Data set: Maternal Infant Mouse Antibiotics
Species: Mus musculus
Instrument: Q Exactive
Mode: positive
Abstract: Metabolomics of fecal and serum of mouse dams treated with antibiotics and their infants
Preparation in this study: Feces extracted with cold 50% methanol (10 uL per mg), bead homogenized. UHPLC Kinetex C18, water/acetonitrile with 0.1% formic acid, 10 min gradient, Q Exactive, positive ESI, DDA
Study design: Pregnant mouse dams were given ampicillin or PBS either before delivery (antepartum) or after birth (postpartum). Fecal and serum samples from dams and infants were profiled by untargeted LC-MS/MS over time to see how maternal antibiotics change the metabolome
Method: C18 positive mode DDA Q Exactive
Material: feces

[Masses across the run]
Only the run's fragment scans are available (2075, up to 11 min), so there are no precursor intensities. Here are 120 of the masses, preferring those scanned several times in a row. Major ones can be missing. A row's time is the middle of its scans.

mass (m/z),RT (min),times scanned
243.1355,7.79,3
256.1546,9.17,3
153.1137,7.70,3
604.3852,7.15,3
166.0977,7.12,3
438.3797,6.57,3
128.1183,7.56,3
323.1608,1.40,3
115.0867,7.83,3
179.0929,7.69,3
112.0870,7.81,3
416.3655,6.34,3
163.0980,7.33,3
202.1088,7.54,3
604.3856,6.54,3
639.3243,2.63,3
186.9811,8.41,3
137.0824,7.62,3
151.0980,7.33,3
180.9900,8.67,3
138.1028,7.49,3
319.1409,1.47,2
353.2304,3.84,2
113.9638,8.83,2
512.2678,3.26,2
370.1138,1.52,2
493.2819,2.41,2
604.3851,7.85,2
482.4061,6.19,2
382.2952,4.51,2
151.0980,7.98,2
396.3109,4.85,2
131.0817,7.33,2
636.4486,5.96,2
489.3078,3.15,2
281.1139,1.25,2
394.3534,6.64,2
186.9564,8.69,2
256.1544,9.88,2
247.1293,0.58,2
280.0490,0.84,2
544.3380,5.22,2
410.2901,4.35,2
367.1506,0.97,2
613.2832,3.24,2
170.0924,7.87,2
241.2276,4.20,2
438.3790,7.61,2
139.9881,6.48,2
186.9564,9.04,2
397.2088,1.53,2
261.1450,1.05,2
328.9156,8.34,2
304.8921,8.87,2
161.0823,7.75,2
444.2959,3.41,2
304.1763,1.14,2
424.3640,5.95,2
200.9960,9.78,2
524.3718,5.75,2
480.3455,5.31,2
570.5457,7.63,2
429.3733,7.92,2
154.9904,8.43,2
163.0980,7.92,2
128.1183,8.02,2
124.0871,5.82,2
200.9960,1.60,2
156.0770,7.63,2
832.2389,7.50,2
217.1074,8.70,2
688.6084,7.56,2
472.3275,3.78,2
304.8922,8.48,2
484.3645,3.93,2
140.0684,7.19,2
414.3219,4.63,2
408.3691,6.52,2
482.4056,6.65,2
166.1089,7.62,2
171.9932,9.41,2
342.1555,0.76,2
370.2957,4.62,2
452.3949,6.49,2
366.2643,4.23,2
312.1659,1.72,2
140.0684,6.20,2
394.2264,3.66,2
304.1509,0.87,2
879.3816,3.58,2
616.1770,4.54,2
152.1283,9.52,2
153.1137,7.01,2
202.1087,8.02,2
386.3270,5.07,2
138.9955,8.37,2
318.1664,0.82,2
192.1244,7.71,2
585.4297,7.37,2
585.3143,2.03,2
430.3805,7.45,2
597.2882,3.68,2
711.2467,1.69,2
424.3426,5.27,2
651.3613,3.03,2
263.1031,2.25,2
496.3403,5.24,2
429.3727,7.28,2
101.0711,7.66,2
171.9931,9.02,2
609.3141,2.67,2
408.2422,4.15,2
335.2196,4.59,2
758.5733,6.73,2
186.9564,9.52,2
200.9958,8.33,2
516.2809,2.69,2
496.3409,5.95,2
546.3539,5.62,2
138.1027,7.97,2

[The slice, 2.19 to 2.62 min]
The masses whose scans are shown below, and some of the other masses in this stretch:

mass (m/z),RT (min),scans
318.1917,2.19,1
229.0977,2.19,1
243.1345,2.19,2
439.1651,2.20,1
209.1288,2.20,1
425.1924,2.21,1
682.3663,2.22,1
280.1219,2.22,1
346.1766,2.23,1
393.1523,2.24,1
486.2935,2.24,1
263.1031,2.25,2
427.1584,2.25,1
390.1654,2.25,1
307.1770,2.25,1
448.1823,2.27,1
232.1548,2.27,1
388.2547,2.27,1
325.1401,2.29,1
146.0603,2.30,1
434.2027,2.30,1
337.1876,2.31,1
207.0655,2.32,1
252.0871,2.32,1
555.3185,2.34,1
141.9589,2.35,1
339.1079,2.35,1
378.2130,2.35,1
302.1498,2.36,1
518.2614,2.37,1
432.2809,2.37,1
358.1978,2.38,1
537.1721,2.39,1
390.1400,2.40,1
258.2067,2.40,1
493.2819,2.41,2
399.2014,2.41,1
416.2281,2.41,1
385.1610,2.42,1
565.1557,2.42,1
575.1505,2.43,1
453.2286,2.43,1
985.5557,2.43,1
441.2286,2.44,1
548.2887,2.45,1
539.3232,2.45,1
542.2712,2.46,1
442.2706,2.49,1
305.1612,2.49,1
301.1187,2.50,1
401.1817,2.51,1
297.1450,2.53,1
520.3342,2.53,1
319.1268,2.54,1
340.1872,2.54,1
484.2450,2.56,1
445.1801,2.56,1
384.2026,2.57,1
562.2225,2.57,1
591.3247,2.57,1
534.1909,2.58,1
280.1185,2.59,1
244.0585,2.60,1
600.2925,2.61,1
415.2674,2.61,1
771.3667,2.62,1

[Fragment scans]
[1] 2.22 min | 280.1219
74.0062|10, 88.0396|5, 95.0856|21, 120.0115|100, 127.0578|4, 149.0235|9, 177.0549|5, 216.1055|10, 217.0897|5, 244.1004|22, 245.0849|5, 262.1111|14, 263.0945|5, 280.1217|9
C11H22NO5S+; most likely C11H21NO5S as [M+H]+. No structure assigned. Confidence 0.97.
Ranked candidates for C11H21NO5S [M+H]+:
- CCCCCC(O)C(SCC(N)C(=O)O)C(=O)O (in silico): 0.15
- not listed: 0.85
Peak formulas, by exact mass:
- 74.0062: C2H4NS+
- 88.0396: C3H6NO2+
- 95.0856: C7H11+
- 120.0115: C3H6NO2S+
- 127.0578: C7H11S+
- 149.0235: C8H5O3+
- 216.1055: C10H18NO2S+
- 217.0897: C10H17O3S+
- 244.1004: C11H18NO3S+
- 245.0849: C11H17O4S+
- 262.1111: C11H20NO4S+
- 263.0945: C11H19O5S+
- 280.1217: precursor

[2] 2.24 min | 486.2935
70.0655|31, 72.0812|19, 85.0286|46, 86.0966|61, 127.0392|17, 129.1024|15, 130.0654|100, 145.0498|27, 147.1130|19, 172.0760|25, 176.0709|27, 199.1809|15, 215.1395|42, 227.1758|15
C22H40N5O7+; most likely C22H39N5O7 as [M+H]+. No structure assigned. Confidence 0.96. Likely class: Polypeptides.
Peak formulas, by exact mass:
- 70.0655: C4H8N+
- 72.0812: C4H10N+
- 85.0286: C4H5O2+
- 86.0966: C5H12N+
- 127.0392: C6H7O3+
- 129.1024: C6H13N2O+
- 130.0654: C9H8N+
- 145.0498: C6H9O4+
- 147.1130: C6H15N2O2+
- 172.0760: C11H10NO+
- 176.0709: C10H10NO2+
- 199.1809: C11H23N2O+
- 215.1395: C10H19N2O3+
- 227.1758: C12H23N2O2+

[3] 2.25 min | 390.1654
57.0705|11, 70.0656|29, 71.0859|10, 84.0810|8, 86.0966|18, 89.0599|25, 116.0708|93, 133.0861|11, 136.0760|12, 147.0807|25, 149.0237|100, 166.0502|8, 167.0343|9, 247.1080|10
Fragments with one fitting formula: 136.0760 C8H10NO+, 133.0861 C6H13O3+, 116.0708 C5H10NO2+, 89.0599 C4H9O2+, 86.0966 C5H12N+, 84.0810 C5H10N+, 71.0859 C5H11+, 70.0656 C4H8N+, 57.0705 C4H9+. Tentative formulas, best first: C15H30NNaO7P+, score 0.10.

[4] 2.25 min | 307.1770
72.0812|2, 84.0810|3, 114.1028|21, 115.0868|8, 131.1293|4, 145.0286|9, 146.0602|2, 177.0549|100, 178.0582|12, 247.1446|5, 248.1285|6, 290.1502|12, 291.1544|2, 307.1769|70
Feruloyl agmatine, COc1cc(C=CC(=O)NCCCCNC(=N)N)ccc1O or a close isomer (C15H22N4O3, [M+H]+). Confidence 0.91. Likely class: Cinnamic acids and derivatives.
Ranked candidates for C15H22N4O3 [M+H]+:
- Feruloyl agmatine, COc1cc(C=CC(=O)NCCCCNC(=N)N)ccc1O: 0.44
- not listed: 0.56
Peak formulas, by exact mass:
- 114.1028: C5H12N3+
- 115.0868: C5H11N2O+
- 131.1293: C5H15N4+
- 145.0286: C9H5O2+
- 177.0549: C10H9O3+
- 247.1446: C14H19N2O2+
- 248.1285: C14H18NO3+
- 290.1502: C15H20N3O3+
- 307.1769: precursor

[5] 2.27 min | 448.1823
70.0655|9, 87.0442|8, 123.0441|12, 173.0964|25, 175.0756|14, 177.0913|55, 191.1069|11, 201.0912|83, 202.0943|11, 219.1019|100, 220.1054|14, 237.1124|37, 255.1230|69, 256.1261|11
C19H30NO11+; most likely C19H26O11 as [M+NH4]+. No structure assigned. Confidence 0.99.
Peak formulas, by exact mass:
- 87.0442: C4H7O2+
- 123.0441: C7H7O2+
- 173.0964: C12H13O+
- 175.0756: C11H11O2+
- 177.0913: C11H13O2+
- 191.1069: C12H15O2+
- 201.0912: C13H13O2+
- 219.1019: C13H15O3+
- 237.1124: C13H17O4+
- 255.1230: C13H19O5+

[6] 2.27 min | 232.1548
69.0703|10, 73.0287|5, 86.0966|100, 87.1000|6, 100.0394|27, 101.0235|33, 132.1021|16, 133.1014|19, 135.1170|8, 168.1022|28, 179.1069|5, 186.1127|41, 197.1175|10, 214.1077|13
Composition C11H22NO4+; not identified further. Confidence 1.00.
Peak formulas, by exact mass:
- 69.0703: C5H9+
- 73.0287: C3H5O2+
- 86.0966: C5H12N+
- 100.0394: C4H6NO2+
- 101.0235: C4H5O3+
- 132.1021: C6H14NO2+
- 133.1014: C10H13+
- 135.1170: C10H15+
- 168.1022: C9H14NO2+
- 179.1069: C11H15O2+
- 186.1127: C9H16NO3+
- 197.1175: C11H17O3+

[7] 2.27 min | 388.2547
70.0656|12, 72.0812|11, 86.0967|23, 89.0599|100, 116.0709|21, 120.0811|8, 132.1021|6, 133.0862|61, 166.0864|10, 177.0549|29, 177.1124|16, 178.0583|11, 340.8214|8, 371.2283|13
Composition C16H38NO9+; not identified further. Confidence 0.99. Likely class: Organooxygen compounds.
Peak formulas, by exact mass:
- 89.0599: C4H9O2+
- 133.0862: C6H13O3+
- 166.0864: C9H12NO2+
- 177.0549: C10H9O3+
- 177.1124: C8H17O4+
- 371.2283: C16H35O9+

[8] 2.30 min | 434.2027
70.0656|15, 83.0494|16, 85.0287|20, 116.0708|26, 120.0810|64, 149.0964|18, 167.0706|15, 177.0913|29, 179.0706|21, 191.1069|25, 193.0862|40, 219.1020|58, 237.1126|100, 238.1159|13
Composition C19H32NO10+; not identified further. Confidence 0.98.
Peak formulas, by exact mass:
- 83.0494: C5H7O+
- 85.0287: C4H5O2+
- 149.0964: C10H13O+
- 167.0706: C9H11O3+
- 177.0913: C11H13O2+
- 179.0706: C10H11O3+
- 191.1069: C12H15O2+
- 193.0862: C11H13O3+
- 219.1020: C13H15O3+
- 237.1126: C13H17O4+

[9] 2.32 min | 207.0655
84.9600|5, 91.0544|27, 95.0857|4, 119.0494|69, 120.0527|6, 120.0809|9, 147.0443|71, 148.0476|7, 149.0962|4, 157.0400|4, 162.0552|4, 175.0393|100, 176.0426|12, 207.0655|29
Composition C11H11O4+; not identified further. Confidence 1.00. Likely class: Cinnamic acids and derivatives.
Peak formulas, by exact mass:
- 91.0544: C7H7+
- 119.0494: C8H7O+
- 147.0443: C9H7O2+
- 175.0393: C10H7O3+
- 207.0655: precursor

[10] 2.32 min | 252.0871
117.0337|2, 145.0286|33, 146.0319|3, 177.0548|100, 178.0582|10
Composition C12H14NO5+; not identified further. Confidence 0.99.
Peak formulas, by exact mass:
- 145.0286: C9H5O2+
- 177.0548: C10H9O3+

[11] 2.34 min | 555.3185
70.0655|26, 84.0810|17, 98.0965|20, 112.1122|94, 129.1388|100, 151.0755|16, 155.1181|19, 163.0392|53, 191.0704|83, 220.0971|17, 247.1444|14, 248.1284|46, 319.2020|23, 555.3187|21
C30H43N4O6+; most likely C30H42N4O6 as [M+H]+. No structure assigned. Confidence 0.95.
Peak formulas, by exact mass:
- 70.0655: C4H8N+
- 84.0810: C5H10N+
- 98.0965: C6H12N+
- 112.1122: C7H14N+
- 129.1388: C7H17N2+
- 151.0755: C9H11O2+
- 155.1181: C8H15N2O+
- 163.0392: C9H7O3+
- 191.0704: C11H11O3+
- 220.0971: C12H14NO3+
- 247.1444: C14H19N2O2+
- 248.1284: C14H18NO3+
- 319.2020: C18H27N2O3+
- 555.3187: precursor

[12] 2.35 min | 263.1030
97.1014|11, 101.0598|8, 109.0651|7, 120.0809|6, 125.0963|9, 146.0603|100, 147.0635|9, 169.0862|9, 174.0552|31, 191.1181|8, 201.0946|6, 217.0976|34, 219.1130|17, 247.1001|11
C13H15N2O4+; most likely C13H14N2O4 as [M+H]+. No structure assigned. Confidence 0.98.
Peak formulas, by exact mass:
- 101.0598: C5H9O2+
- 109.0651: C7H9O+
- 120.0809: C8H10N+
- 146.0603: C9H8NO+
- 169.0862: C9H13O3+
- 174.0552: C10H8NO2+
- 191.1181: C11H15N2O+
- 217.0976: C12H13N2O2+
- 219.1130: C12H15N2O2+

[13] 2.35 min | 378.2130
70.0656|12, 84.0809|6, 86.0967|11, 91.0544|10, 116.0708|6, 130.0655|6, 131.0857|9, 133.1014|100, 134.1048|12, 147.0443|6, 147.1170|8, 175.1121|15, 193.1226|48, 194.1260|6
C17H32NO8+; most likely C17H28O8 as [M+NH4]+. No structure assigned. Confidence 0.92.
Peak formulas, by exact mass:
- 91.0544: C7H7+
- 131.0857: C10H11+
- 133.1014: C10H13+
- 147.0443: C9H7O2+
- 147.1170: C11H15+
- 175.1121: C12H15O+
- 193.1226: C12H17O2+

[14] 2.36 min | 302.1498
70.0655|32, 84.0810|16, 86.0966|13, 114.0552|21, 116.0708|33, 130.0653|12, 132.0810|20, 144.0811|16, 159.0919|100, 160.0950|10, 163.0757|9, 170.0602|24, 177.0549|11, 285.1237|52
trp-pro, NC(Cc1c[nH]c2ccccc12)C(=O)N1CCCC1C(=O)O or a close isomer (C16H19N3O3, [M+H]+). Confidence 0.90. Likely class: Carboxylic acids and derivatives.
Peak formulas, by exact mass:
- 70.0655: C4H8N+
- 84.0810: C5H10N+
- 86.0966: C5H12N+
- 114.0552: C5H8NO2+
- 116.0708: C5H10NO2+
- 130.0653: C9H8N+
- 132.0810: C9H10N+
- 144.0811: C10H10N+
- 159.0919: C10H11N2+
- 163.0757: C10H11O2+
- 170.0602: C11H8NO+
- 177.0549: C10H9O3+
- 285.1237: C16H17N2O3+

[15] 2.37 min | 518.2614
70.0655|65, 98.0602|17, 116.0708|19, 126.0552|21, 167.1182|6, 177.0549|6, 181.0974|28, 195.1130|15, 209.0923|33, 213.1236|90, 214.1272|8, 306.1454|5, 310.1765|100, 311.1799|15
C25H36N5O7+; most likely C25H35N5O7 as [M+H]+. No structure assigned. Confidence 0.99.
Peak formulas, by exact mass:
- 70.0655: C4H8N+
- 98.0602: C5H8NO+
- 116.0708: C5H10NO2+
- 126.0552: C6H8NO2+
- 167.1182: C9H15N2O+
- 177.0549: C10H9O3+
- 181.0974: C9H13N2O2+
- 195.1130: C10H15N2O2+
- 209.0923: C10H13N2O3+
- 213.1236: C10H17N2O3+
- 306.1454: C15H20N3O4+
- 310.1765: C15H24N3O4+

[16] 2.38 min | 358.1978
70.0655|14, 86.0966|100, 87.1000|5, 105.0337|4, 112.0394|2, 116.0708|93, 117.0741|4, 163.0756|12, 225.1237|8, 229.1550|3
C16H28N3O6+; most likely C16H27N3O6 as [M+H]+. No structure assigned. Confidence 0.97.
Ranked candidates for C16H27N3O6 [M+H]+:
- CCC(C)C(NC(=O)C(CO)NC(C)=O)C(=O)N1CCCC1C(=O)O (in silico): 0.12
- not listed: 0.88
Peak formulas, by exact mass:
- 70.0655: C4H8N+
- 86.0966: C5H12N+
- 116.0708: C5H10NO2+
- 163.0756: C10H11O2+
- 225.1237: C11H17N2O3+

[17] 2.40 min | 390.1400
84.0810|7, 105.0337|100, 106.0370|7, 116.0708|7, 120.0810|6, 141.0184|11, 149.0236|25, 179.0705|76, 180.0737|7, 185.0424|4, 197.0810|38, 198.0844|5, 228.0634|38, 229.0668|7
C16H24NO10+; most likely C16H20O10 as [M+NH4]+. No structure assigned. Confidence 0.94. Likely class: Organooxygen compounds.
Ranked candidates for C16H20O10 [M+NH4]+:
- O=C(OCC(O)COC1OC(C(=O)O)C(O)C(O)C1O)c1ccccc1: 0.18
- O=C(OCC(CO)OC1OC(C(=O)O)C(O)C(O)C1O)c1ccccc1 (in silico): 0.12
- not listed: 0.70
Peak formulas, by exact mass:
- 105.0337: C7H5O+
- 141.0184: C6H5O4+
- 149.0236: C8H5O3+
- 179.0705: C10H11O3+
- 197.0810: C10H13O4+
- 228.0634: C10H12O6+•

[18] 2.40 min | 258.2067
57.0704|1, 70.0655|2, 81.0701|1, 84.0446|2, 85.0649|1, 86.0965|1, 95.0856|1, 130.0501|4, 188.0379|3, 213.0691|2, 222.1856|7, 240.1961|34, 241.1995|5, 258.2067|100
C14H28NO3+; most likely C14H27NO3 as [M+H]+. No structure assigned. Confidence 0.91.
Ranked candidates for C14H27NO3 [M+H]+:
- CC1NC(CCCCCCCC(=O)O)CCC1O: 0.21
- not listed: 0.79
Peak formulas, by exact mass:
- 70.0655: C4H8N+
- 84.0446: C4H6NO+
- 130.0501: C5H8NO3+
- 222.1856: C14H24NO+
- 240.1961: C14H26NO2+
- 258.2067: precursor

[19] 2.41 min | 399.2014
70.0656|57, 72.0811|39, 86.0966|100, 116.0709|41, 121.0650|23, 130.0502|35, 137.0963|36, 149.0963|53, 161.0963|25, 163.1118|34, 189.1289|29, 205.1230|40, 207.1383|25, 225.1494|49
Fragments with one fitting formula: 163.1118 C11H15O+, 149.0963 C10H13O+, 137.0963 C9H13O+, 130.0502 C5H8NO3+, 121.0650 C8H9O+, 116.0709 C5H10NO2+, 86.0966 C5H12N+, 72.0811 C4H10N+, 70.0656 C4H8N+.

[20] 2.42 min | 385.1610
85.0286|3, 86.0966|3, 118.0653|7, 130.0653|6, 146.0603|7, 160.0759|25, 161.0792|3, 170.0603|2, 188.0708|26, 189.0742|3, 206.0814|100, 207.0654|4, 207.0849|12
C17H25N2O8+; most likely C17H21NO8 as [M+NH4]+. No structure assigned. Confidence 0.99.
Ranked candidates for C17H21NO8 [M+NH4]+:
- O=C(O)C(Cc1c[nH]c2ccccc12)OC1OC(CO)C(O)C(O)C1O (in silico): 0.12
- not listed: 0.88
Peak formulas, by exact mass:
- 118.0653: C8H8N+
- 130.0653: C9H8N+
- 146.0603: C9H8NO+
- 160.0759: C10H10NO+
- 188.0708: C11H10NO2+
- 206.0814: C11H12NO3+
- 207.0654: C11H11O4+

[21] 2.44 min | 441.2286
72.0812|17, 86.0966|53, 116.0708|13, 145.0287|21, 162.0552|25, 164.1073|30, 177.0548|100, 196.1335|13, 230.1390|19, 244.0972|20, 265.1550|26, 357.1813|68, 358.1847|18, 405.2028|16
Fragments with one fitting formula: 164.1073 C10H14NO+, 116.0708 C5H10NO2+, 86.0966 C5H12N+, 72.0812 C4H10N+.

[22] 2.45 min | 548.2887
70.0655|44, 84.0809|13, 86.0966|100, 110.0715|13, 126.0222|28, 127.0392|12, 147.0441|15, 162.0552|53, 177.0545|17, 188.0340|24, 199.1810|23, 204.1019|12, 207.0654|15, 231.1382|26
Fragments with one fitting formula: 127.0392 C6H7O3+, 110.0715 C5H8N3+, 86.0966 C5H12N+, 84.0809 C5H10N+, 70.0655 C4H8N+.

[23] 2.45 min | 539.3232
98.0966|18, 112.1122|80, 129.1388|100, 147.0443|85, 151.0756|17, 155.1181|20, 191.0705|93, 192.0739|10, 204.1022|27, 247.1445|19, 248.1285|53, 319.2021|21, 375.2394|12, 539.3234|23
C30H43N4O5+; most likely C30H42N4O5 as [M+H]+. No structure assigned. Confidence 0.97.
Ranked candidates for C30H42N4O5 [M+H]+:
- COc1ccc(C=CC(=O)N2CCCCNCCCNC(c3ccc(O)cc3)CC(=O)NCCC2)cc1OC (in silico): 0.13
- not listed: 0.87
Peak formulas, by exact mass:
- 98.0966: C6H12N+
- 112.1122: C7H14N+
- 129.1388: C7H17N2+
- 147.0443: C9H7O2+
- 151.0756: C9H11O2+
- 155.1181: C8H15N2O+
- 191.0705: C11H11O3+
- 204.1022: C12H14NO2+
- 247.1445: C14H19N2O2+
- 248.1285: C14H18NO3+
- 319.2021: C18H27N2O3+
- 375.2394: C20H31N4O3+
- 539.3234: precursor

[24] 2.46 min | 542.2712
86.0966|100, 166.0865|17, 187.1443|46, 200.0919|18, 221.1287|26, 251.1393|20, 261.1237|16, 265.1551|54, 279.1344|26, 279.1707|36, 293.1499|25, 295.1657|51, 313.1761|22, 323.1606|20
C25H40N3O10+; most likely C25H39N3O10 as [M+H]+. No structure assigned. Confidence 0.93. Likely class: Carboxylic acids and derivatives.
Ranked candidates for C25H39N3O10 [M+H]+:
- CC(C)CC(NC(=O)C(NCC(=O)C(O)C(O)C(O)CO)C(C)O)C(=O)NC(Cc1ccccc1)C(=O)O (in silico): 0.16
- CCC(C)C(NC(=O)C(NCC(=O)C(O)C(O)C(O)CO)C(C)O)C(=O)NC(Cc1ccccc1)C(=O)O (in silico): 0.03
- not listed: 0.81
Peak formulas, by exact mass:
- 86.0966: C5H12N+
- 166.0865: C9H12NO2+
- 187.1443: C9H19N2O2+
- 200.0919: C9H14NO4+
- 221.1287: C12H17N2O2+
- 251.1393: C13H19N2O3+
- 261.1237: C14H17N2O3+
- 265.1551: C14H21N2O3+
- 279.1344: C14H19N2O4+
- 279.1707: C15H23N2O3+
- 293.1499: C15H21N2O4+
- 295.1657: C15H23N2O4+
- 313.1761: C15H25N2O5+
- 323.1606: C16H23N2O5+

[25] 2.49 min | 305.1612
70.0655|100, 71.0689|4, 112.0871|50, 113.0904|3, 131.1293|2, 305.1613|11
Best ion formula, uncertain: C15H21N4O3+. Confidence 0.54.
Ranked candidates for C15H20N4O3 [M+H]+:
- COc1cc(C=CC(=O)NC2CCCN2C(=N)N)ccc1O (in silico): 0.13
- not listed: 0.87
Peak formulas, by exact mass:
- 70.0655: C4H8N+
- 112.0871: C5H10N3+
- 305.1613: precursor

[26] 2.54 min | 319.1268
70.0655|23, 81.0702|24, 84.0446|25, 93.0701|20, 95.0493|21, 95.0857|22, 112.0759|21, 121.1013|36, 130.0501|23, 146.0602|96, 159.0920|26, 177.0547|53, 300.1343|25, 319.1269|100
C14H20N2NaO5+; most likely C14H20N2O5 as [M+Na]+. No structure assigned. Another ion of the same compound would help confirm this. Confidence 0.92.
Peak formulas, by exact mass:
- 70.0655: C4H8N+
- 81.0702: C6H9+
- 84.0446: C4H6NO+
- 93.0701: C7H9+
- 95.0493: C6H7O+
- 95.0857: C7H11+
- 112.0759: C6H10NO+
- 121.1013: C9H13+
- 130.0501: C5H8NO3+
- 146.0602: C9H8NO+
- 159.0920: C10H11N2+
- 177.0547: C10H9O3+
- 319.1269: precursor

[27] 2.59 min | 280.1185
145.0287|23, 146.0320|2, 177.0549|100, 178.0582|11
Composition C14H18NO5+; not identified further. Confidence 0.96.
Peak formulas, by exact mass:
- 145.0287: C9H5O2+
- 177.0549: C10H9O3+

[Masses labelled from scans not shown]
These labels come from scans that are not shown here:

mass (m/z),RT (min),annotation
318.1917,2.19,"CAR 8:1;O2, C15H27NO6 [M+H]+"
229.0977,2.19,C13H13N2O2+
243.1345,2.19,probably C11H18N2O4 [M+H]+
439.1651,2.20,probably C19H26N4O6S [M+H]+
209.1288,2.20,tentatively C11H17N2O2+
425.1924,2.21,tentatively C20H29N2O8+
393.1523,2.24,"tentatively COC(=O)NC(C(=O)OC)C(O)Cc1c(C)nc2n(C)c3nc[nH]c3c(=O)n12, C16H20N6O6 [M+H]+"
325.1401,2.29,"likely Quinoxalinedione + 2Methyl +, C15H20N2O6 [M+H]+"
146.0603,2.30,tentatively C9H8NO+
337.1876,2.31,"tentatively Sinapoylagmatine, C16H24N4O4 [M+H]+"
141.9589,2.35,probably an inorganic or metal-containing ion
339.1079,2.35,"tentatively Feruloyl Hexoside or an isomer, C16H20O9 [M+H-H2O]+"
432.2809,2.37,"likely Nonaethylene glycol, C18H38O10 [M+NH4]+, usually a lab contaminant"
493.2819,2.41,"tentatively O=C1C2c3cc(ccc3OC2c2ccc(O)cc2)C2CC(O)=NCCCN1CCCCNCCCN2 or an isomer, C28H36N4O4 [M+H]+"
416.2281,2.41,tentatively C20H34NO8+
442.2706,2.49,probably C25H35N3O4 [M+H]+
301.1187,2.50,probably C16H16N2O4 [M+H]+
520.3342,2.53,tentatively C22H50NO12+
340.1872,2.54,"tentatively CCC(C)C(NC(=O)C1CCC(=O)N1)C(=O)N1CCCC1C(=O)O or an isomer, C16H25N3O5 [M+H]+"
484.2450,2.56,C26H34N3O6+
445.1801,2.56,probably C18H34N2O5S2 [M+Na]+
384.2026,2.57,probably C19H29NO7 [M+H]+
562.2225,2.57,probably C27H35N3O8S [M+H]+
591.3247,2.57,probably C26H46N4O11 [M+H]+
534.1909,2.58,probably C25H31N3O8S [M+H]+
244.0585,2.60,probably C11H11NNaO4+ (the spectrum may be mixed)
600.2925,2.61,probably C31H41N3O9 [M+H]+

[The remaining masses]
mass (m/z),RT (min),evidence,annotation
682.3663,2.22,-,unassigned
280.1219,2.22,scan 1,probably C11H21NO5S [M+H]+
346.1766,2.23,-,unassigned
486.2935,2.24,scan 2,probably C22H39N5O7 [M+H]+
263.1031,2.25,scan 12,probably C13H14N2O4 [M+H]+
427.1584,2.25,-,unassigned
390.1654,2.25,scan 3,unassigned
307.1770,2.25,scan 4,"Feruloyl agmatine or an isomer, C15H22N4O3 [M+H]+"
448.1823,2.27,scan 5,probably C19H26O11 [M+NH4]+
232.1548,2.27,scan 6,C11H22NO4+
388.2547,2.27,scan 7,C16H38NO9+
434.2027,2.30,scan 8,C19H32NO10+
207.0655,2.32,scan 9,C11H11O4+
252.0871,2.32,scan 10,C12H14NO5+
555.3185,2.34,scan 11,probably C30H42N4O6 [M+H]+
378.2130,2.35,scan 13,probably C17H28O8 [M+NH4]+
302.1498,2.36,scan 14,"trp-pro or an isomer, C16H19N3O3 [M+H]+"
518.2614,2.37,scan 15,probably C25H35N5O7 [M+H]+
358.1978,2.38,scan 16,probably C16H27N3O6 [M+H]+
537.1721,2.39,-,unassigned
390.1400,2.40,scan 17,probably C16H20O10 [M+NH4]+
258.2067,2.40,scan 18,probably C14H27NO3 [M+H]+
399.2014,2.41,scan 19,unassigned
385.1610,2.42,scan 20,probably C17H21NO8 [M+NH4]+
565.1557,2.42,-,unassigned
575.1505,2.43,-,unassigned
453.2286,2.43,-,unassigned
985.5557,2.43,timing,probably [2M+H]+ of the molecule that gives 493.2819 (C28H36N4O4)
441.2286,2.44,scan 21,unassigned
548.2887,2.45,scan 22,unassigned
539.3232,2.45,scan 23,probably C30H42N4O5 [M+H]+
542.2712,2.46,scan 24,probably C25H39N3O10 [M+H]+
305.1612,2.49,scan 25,tentatively C15H21N4O3+
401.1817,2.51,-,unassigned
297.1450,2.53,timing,probably [M+H]+ of the molecule that gives 319.1268 (C14H20N2O5)
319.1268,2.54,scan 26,probably C14H20N2O5 [M+Na]+
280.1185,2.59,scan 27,C14H18NO5+
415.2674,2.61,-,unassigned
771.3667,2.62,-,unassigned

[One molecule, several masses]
- At 2.41 min, 2 masses probably come from one molecule, tentatively O=C1C2c3cc(ccc3OC2c2ccc(O)cc2)C2CC(O)=NCCCN1CCCCNCCCN2 or an isomer (C28H36N4O4): 493.2819 [M+H]+ and 985.5557 [2M+H]+.
- At 2.54 min, 2 masses probably come from one molecule, C14H20N2O5: 319.1268 [M+Na]+ and 297.1450 [M+H]+.